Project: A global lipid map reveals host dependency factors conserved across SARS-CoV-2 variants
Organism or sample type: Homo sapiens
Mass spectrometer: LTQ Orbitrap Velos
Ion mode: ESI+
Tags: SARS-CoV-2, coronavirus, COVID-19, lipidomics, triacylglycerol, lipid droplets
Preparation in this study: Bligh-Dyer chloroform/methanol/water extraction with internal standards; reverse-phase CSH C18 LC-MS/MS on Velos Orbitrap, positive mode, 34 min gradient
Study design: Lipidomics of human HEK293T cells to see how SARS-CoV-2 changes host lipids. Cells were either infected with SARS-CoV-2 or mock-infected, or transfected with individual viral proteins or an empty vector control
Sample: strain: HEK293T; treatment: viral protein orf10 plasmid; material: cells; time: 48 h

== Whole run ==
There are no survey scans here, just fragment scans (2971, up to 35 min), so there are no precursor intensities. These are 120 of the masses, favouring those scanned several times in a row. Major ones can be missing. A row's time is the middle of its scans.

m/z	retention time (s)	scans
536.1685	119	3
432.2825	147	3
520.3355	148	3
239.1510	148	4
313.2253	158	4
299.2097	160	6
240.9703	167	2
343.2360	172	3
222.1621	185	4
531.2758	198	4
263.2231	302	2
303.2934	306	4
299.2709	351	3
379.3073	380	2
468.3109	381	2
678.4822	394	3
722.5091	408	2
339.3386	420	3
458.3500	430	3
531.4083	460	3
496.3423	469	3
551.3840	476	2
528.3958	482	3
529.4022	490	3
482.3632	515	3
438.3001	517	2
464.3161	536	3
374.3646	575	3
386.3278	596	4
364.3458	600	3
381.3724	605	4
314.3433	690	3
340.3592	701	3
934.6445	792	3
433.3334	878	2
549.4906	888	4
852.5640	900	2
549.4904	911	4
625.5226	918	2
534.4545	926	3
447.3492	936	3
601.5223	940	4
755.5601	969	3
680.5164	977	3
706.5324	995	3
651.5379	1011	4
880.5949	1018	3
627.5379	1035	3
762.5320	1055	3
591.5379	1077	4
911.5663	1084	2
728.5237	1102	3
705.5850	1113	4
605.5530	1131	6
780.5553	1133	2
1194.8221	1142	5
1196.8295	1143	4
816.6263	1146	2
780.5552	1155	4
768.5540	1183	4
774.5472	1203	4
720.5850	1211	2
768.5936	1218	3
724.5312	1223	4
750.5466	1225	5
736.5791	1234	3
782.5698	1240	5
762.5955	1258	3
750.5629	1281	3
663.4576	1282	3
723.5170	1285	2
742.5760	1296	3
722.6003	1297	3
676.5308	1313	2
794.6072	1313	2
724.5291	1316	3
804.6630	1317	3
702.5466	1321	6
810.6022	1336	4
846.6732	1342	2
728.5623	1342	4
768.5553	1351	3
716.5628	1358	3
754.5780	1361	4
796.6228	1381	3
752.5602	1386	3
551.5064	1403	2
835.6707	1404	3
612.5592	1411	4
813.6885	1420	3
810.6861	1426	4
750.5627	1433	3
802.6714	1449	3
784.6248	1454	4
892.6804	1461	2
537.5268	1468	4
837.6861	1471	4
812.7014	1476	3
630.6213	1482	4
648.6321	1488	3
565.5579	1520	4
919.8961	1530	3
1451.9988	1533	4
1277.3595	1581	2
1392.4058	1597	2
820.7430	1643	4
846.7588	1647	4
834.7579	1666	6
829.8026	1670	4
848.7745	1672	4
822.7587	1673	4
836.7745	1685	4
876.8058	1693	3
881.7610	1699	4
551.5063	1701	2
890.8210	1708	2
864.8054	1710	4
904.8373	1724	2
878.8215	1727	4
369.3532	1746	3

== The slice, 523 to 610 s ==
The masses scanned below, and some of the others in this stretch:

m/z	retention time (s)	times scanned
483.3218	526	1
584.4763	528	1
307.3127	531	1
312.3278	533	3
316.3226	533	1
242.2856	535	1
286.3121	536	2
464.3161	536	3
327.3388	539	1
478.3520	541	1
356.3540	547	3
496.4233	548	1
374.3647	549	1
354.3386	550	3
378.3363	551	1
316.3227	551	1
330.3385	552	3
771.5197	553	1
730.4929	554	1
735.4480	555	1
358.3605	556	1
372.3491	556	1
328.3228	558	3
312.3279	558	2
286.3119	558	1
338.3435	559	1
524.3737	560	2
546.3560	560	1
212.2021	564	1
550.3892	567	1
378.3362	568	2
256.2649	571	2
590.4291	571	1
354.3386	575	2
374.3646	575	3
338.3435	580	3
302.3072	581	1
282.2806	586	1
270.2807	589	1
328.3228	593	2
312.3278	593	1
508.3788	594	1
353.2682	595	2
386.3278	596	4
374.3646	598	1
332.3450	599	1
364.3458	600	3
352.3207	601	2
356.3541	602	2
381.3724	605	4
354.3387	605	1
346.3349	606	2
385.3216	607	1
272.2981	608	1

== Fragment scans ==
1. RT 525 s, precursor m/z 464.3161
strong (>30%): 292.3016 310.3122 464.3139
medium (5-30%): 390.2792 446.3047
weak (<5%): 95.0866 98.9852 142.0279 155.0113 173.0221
[M+H]+ of LPE O-18:2, C23H46NO6P.
Peaks:
- 292.3016: C20H38N+ loss of C3H9O6P
- 310.3122: C20H40NO+ loss of C3H7O5P
- 390.2792: C20H41NO4P+ loss of C3H6O2
- 446.3047: C23H45NO5P+ loss of H2O
- 464.3139: C23H47NO6P+ precursor

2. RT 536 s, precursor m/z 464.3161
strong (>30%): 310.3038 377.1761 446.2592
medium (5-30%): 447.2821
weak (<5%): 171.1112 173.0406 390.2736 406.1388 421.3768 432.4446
Ion formula C23H47NO6P+; adduct and structure open. A better scan would help confirm this. Much of the strong signal is not assigned to this ion.

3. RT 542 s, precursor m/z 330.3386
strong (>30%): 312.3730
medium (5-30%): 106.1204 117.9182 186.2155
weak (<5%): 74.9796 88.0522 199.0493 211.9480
Best ion formula, uncertain: C20H44NO2+. Much of the strong signal is not assigned to this ion.

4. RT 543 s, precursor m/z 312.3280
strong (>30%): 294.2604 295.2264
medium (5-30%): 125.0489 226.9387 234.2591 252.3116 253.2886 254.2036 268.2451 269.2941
Best ion formula, uncertain: C20H42NO+. A better scan would help confirm this. Much of the strong signal is not assigned to this ion.

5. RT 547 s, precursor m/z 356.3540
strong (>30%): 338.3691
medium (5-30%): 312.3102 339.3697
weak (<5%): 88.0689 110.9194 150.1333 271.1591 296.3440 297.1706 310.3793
Ion formula C22H46NO2+; adduct and structure open. A better scan would help confirm this. Much of the strong signal is not assigned to this ion.

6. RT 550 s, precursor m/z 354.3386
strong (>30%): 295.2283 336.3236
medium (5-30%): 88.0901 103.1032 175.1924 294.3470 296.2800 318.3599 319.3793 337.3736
Ion formula C22H44NO2+; adduct and structure open. A better scan would help confirm this. Much of the strong signal is not assigned to this ion.

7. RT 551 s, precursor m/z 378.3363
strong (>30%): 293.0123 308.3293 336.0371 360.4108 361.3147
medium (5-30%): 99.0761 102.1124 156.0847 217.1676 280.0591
Ion formula C22H45NNaO2+; adduct and structure open. This ion alone may not settle the call. Much of the strong signal is not assigned to this ion.

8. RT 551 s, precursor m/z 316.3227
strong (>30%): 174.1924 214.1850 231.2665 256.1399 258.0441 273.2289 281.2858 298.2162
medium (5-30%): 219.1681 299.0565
Best ion formula, uncertain: C19H42NO2+. Much of the strong signal is not assigned to this ion.

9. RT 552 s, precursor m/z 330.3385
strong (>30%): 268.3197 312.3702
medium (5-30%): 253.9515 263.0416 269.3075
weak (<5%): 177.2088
Ion formula C20H44NO2+; adduct and structure open. A better scan would help confirm this. Much of the strong signal is not assigned to this ion.

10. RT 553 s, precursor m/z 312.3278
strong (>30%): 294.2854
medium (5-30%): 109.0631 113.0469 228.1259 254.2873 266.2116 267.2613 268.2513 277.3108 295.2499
Best ion formula, uncertain: C20H42NO+. A better scan would help confirm this. Much of the strong signal is not assigned to this ion.

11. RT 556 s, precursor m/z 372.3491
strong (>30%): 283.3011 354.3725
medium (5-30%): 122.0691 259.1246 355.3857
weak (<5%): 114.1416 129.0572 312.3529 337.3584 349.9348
Best ion formula, uncertain: C22H46NO3+. Much of the strong signal is not assigned to this ion.

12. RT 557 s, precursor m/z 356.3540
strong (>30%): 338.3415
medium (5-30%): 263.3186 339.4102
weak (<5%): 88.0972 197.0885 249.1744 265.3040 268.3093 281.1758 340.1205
Best ion formula, uncertain: C22H46NO2+. A better scan would help confirm this.

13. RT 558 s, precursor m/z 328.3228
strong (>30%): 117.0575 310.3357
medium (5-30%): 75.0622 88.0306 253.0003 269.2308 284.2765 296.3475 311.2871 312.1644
Best ion formula, uncertain: C20H42NO2+. Much of the strong signal is not assigned to this ion.

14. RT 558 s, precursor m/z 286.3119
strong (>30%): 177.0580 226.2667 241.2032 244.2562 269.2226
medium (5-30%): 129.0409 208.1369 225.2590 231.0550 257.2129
Best ion formula, uncertain: C18H40NO+. Much of the strong signal is not assigned to this ion.

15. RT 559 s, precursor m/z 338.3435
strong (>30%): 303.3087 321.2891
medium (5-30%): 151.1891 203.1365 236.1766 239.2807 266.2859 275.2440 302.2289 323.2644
Best ion formula, uncertain: C22H44NO+. A better scan would help confirm this. Much of the strong signal is not assigned to this ion.

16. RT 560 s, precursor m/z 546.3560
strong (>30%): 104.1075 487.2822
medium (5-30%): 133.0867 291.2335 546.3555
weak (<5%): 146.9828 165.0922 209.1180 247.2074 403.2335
A weak lead: LPC 18:0, C26H54NO7P, [M+Na]+.
Peaks:
- 104.1075: C5H14NO+
- 291.2335: C19H31O2+
- 487.2822: C23H45NaO7P+ loss of C3H9N
- 546.3555: C26H54NNaO7P+ precursor

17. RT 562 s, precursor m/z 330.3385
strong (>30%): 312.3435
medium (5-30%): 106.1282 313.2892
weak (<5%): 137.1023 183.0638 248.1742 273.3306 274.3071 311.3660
Best ion formula, uncertain: C20H44NO2+. A better scan would help confirm this. Much of the strong signal is not assigned to this ion.

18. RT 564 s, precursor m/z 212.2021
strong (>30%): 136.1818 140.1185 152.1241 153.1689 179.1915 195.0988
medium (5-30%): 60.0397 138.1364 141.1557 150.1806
Best ion formula, uncertain: C13H26NO+. A better scan would help confirm this. Much of the strong signal is not assigned to this ion.

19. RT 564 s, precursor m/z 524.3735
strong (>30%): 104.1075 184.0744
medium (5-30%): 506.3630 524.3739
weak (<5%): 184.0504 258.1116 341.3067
Elutes with scan 16, and together they fit one molecule, C26H54NO7P, as [M+Na]+ there and [M+H]+ here. LPC 18:0, C26H54NO7P, [M+H]+; lysophosphatidylcholine by its class-specific fragments.
Peaks:
- 104.1075: C5H14NO+
- 184.0744: C5H15NO4P+
- 506.3630: C26H53NO6P+ loss of H2O
- 524.3739: C26H55NO7P+ precursor

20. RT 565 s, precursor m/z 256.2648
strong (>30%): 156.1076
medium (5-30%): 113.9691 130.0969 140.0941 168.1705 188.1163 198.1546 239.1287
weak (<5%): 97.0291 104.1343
Best ion formula, uncertain: C16H34NO+. Much of the strong signal is not assigned to this ion.

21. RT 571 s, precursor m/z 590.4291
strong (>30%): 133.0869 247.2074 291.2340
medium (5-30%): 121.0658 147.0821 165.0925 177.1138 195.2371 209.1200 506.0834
Tentatively CCCCCCCCCc1ccc(OCCOCCOCCOCCOCCOCCOCCOCCO)cc1 or a related isomer (C31H56O9, [M+NH4]+).
Peaks:
- 121.0658: C8H9O+
- 147.0821: C10H11O+
- 165.0925: C10H13O2+
- 247.2074: C17H27O+
- 291.2340: C19H31O2+
Possible structures for C31H56O9 [M+NH4]+ (probability):
- 0.33 CCCCCCCCCc1ccc(OCCOCCOCCOCCOCCOCCOCCOCCO)cc1
- 0.04 CCC(C)CCC(CC)c1ccc(OCCOCCOCCOCCOCCOCCOCCOCCO)cc1
- 0.04 CCCCCCC(C)(C)c1ccc(OCCOCCOCCOCCOCCOCCOCCOCCO)cc1
- 0.03 CCCCC(CCCC)c1ccc(OCCOCCOCCOCCOCCOCCOCCOCCO)cc1
- 0.56 not listed

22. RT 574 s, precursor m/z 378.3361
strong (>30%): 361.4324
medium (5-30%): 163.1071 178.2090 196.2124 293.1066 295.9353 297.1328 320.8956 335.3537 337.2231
Best ion formula, uncertain: C22H45NNaO2+. This ion alone may not settle the call. Much of the strong signal is not assigned to this ion.

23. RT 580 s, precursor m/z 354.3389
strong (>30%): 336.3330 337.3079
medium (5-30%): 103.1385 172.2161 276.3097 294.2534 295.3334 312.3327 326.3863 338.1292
Best ion formula, uncertain: C22H44NO2+. A better scan would help confirm this.

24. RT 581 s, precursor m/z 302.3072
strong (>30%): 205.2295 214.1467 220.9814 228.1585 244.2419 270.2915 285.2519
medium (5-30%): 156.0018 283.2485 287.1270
Ion formula C18H40NO2+; adduct and structure open. A better scan would help confirm this. Much of the strong signal is not assigned to this ion.

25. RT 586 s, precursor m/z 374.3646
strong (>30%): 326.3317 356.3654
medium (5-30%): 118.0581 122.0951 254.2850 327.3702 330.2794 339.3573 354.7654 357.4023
Best ion formula, uncertain: C22H48NO3+. A better scan would help confirm this. Much of the strong signal is not assigned to this ion.

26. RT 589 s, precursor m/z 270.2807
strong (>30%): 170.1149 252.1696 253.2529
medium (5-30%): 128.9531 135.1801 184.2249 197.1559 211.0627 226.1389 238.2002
Best ion formula, uncertain: C17H36NO+. A better scan would help confirm this. Much of the strong signal is not assigned to this ion.

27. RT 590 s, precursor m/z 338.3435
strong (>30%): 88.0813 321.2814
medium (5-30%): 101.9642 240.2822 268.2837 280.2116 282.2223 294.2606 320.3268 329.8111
Best ion formula, uncertain: C22H44NO+. A better scan would help confirm this. Much of the strong signal is not assigned to this ion.

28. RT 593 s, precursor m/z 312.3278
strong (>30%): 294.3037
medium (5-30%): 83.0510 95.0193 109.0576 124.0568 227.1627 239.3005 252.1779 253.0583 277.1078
Best ion formula, uncertain: C20H42NO+. A better scan would help confirm this. Much of the strong signal is not assigned to this ion.

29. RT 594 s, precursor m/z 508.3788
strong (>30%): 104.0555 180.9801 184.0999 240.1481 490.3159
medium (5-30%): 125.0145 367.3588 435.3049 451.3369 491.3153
Best ion formula, uncertain: C26H55NO6P+. Much of the strong signal is not assigned to this ion.

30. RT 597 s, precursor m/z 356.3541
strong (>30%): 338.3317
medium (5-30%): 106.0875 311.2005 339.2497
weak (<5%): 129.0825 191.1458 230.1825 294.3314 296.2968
Ion formula C22H46NO2+; adduct and structure open. Much of the strong signal is not assigned to this ion.

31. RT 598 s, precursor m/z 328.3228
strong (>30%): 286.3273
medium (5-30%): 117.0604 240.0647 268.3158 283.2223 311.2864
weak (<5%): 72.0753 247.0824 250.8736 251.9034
Best ion formula, uncertain: C20H42NO2+. Much of the strong signal is not assigned to this ion.

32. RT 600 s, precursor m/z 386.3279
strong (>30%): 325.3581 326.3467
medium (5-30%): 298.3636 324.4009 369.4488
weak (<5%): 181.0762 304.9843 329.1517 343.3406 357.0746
Ion formula C22H44NO4+; adduct and structure open. A better scan would help confirm this. Much of the strong signal is not assigned to this ion.

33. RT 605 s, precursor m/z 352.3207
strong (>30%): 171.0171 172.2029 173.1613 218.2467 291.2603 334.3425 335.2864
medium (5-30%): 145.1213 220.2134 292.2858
Ion formula C20H43NNaO2+; adduct and structure open. This ion alone may not settle the call. Much of the strong signal is not assigned to this ion.

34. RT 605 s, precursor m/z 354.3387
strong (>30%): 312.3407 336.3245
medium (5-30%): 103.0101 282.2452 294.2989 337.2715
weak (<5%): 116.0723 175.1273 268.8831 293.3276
Best ion formula, uncertain: C22H44NO2+.

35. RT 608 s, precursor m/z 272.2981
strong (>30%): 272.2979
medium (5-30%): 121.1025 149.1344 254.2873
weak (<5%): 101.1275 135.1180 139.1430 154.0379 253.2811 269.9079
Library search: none. Formula: undetermined. Precursor loses H2O to 254.2873.

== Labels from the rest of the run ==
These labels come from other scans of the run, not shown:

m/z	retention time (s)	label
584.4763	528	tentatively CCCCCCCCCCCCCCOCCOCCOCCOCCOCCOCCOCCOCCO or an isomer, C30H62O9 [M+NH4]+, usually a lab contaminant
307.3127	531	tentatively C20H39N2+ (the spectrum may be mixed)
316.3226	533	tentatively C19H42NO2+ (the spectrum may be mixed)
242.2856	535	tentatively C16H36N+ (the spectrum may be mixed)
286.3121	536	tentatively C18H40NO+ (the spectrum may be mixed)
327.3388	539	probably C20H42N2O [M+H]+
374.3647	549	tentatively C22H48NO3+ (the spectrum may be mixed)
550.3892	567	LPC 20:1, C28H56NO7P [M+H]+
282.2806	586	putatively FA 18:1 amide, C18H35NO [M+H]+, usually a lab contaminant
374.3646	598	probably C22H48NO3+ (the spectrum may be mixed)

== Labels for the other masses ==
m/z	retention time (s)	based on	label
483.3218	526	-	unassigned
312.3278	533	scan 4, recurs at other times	tentatively C20H42NO+ (the spectrum may be mixed) (perhaps background, or a peak's tail)
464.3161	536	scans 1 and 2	LPE O-18:2, C23H46NO6P [M+H]+
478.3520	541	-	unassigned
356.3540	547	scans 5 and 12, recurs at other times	probably C22H46NO2+ (the spectrum may be mixed) (perhaps background, or a peak's tail)
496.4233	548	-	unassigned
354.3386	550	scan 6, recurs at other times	probably C22H44NO2+ (the spectrum may be mixed) (perhaps background, or a peak's tail)
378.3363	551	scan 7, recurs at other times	probably C22H45NNaO2+ (the spectrum may be mixed) (perhaps background, or a peak's tail)
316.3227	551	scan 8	tentatively C19H42NO2+ (the spectrum may be mixed)
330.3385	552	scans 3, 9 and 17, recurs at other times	tentatively C20H44NO2+ (the spectrum may be mixed) (perhaps background, or a peak's tail)
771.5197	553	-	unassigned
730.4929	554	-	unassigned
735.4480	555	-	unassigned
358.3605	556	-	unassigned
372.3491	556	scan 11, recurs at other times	tentatively C22H46NO3+ (the spectrum may be mixed) (perhaps background, or a peak's tail)
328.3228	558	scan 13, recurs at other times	tentatively C20H42NO2+ (the spectrum may be mixed) (perhaps background, or a peak's tail)
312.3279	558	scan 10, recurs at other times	tentatively C20H42NO+ (the spectrum may be mixed) (perhaps background, or a peak's tail)
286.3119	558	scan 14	tentatively C18H40NO+ (the spectrum may be mixed)
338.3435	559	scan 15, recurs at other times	tentatively C22H44NO+ (the spectrum may be mixed) (perhaps background, or a peak's tail)
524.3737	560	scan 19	LPC 18:0, C26H54NO7P [M+H]+
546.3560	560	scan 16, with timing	probably [M+Na]+ of the molecule that gives 524.3737 (LPC 18:0)
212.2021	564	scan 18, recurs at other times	tentatively C13H26NO+ (the spectrum may be mixed) (perhaps background, or a peak's tail)
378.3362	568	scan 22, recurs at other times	tentatively C22H45NNaO2+ (the spectrum may be mixed) (perhaps background, or a peak's tail)
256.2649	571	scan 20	tentatively C16H34NO+ (the spectrum may be mixed)
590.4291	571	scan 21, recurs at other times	tentatively CCCCCCCCCc1ccc(OCCOCCOCCOCCOCCOCCOCCOCCO)cc1 or an isomer, C31H56O9 [M+NH4]+, usually a lab contaminant (perhaps background, or a peak's tail)
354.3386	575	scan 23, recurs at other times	tentatively C22H44NO2+ (perhaps background, or a peak's tail)
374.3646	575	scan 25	tentatively C22H48NO3+ (the spectrum may be mixed)
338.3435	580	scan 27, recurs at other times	tentatively C22H44NO+ (the spectrum may be mixed) (perhaps background, or a peak's tail)
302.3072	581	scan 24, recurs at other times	probably C18H40NO2+ (the spectrum may be mixed) (perhaps background, or a peak's tail)
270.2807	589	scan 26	tentatively C17H36NO+ (the spectrum may be mixed)
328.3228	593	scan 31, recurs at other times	tentatively C20H42NO2+ (the spectrum may be mixed) (perhaps background, or a peak's tail)
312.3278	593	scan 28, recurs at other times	tentatively C20H42NO+ (the spectrum may be mixed) (perhaps background, or a peak's tail)
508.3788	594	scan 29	tentatively C26H55NO6P+ (the spectrum may be mixed)
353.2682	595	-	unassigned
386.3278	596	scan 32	probably C22H44NO4+ (the spectrum may be mixed)
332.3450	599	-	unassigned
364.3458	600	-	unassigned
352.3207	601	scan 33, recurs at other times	probably C20H43NNaO2+ (the spectrum may be mixed) (perhaps background, or a peak's tail)
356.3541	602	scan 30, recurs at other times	probably C22H46NO2+ (the spectrum may be mixed) (perhaps background, or a peak's tail)
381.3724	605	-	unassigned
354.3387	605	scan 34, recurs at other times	tentatively C22H44NO2+ (perhaps background, or a peak's tail)
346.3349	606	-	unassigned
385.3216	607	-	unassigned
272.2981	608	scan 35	unassigned

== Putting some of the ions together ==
- At 560 s, 2 masses probably come from one molecule, LPC 18:0 (C26H54NO7P): 524.3737 [M+H]+ and 546.3560 [M+Na]+.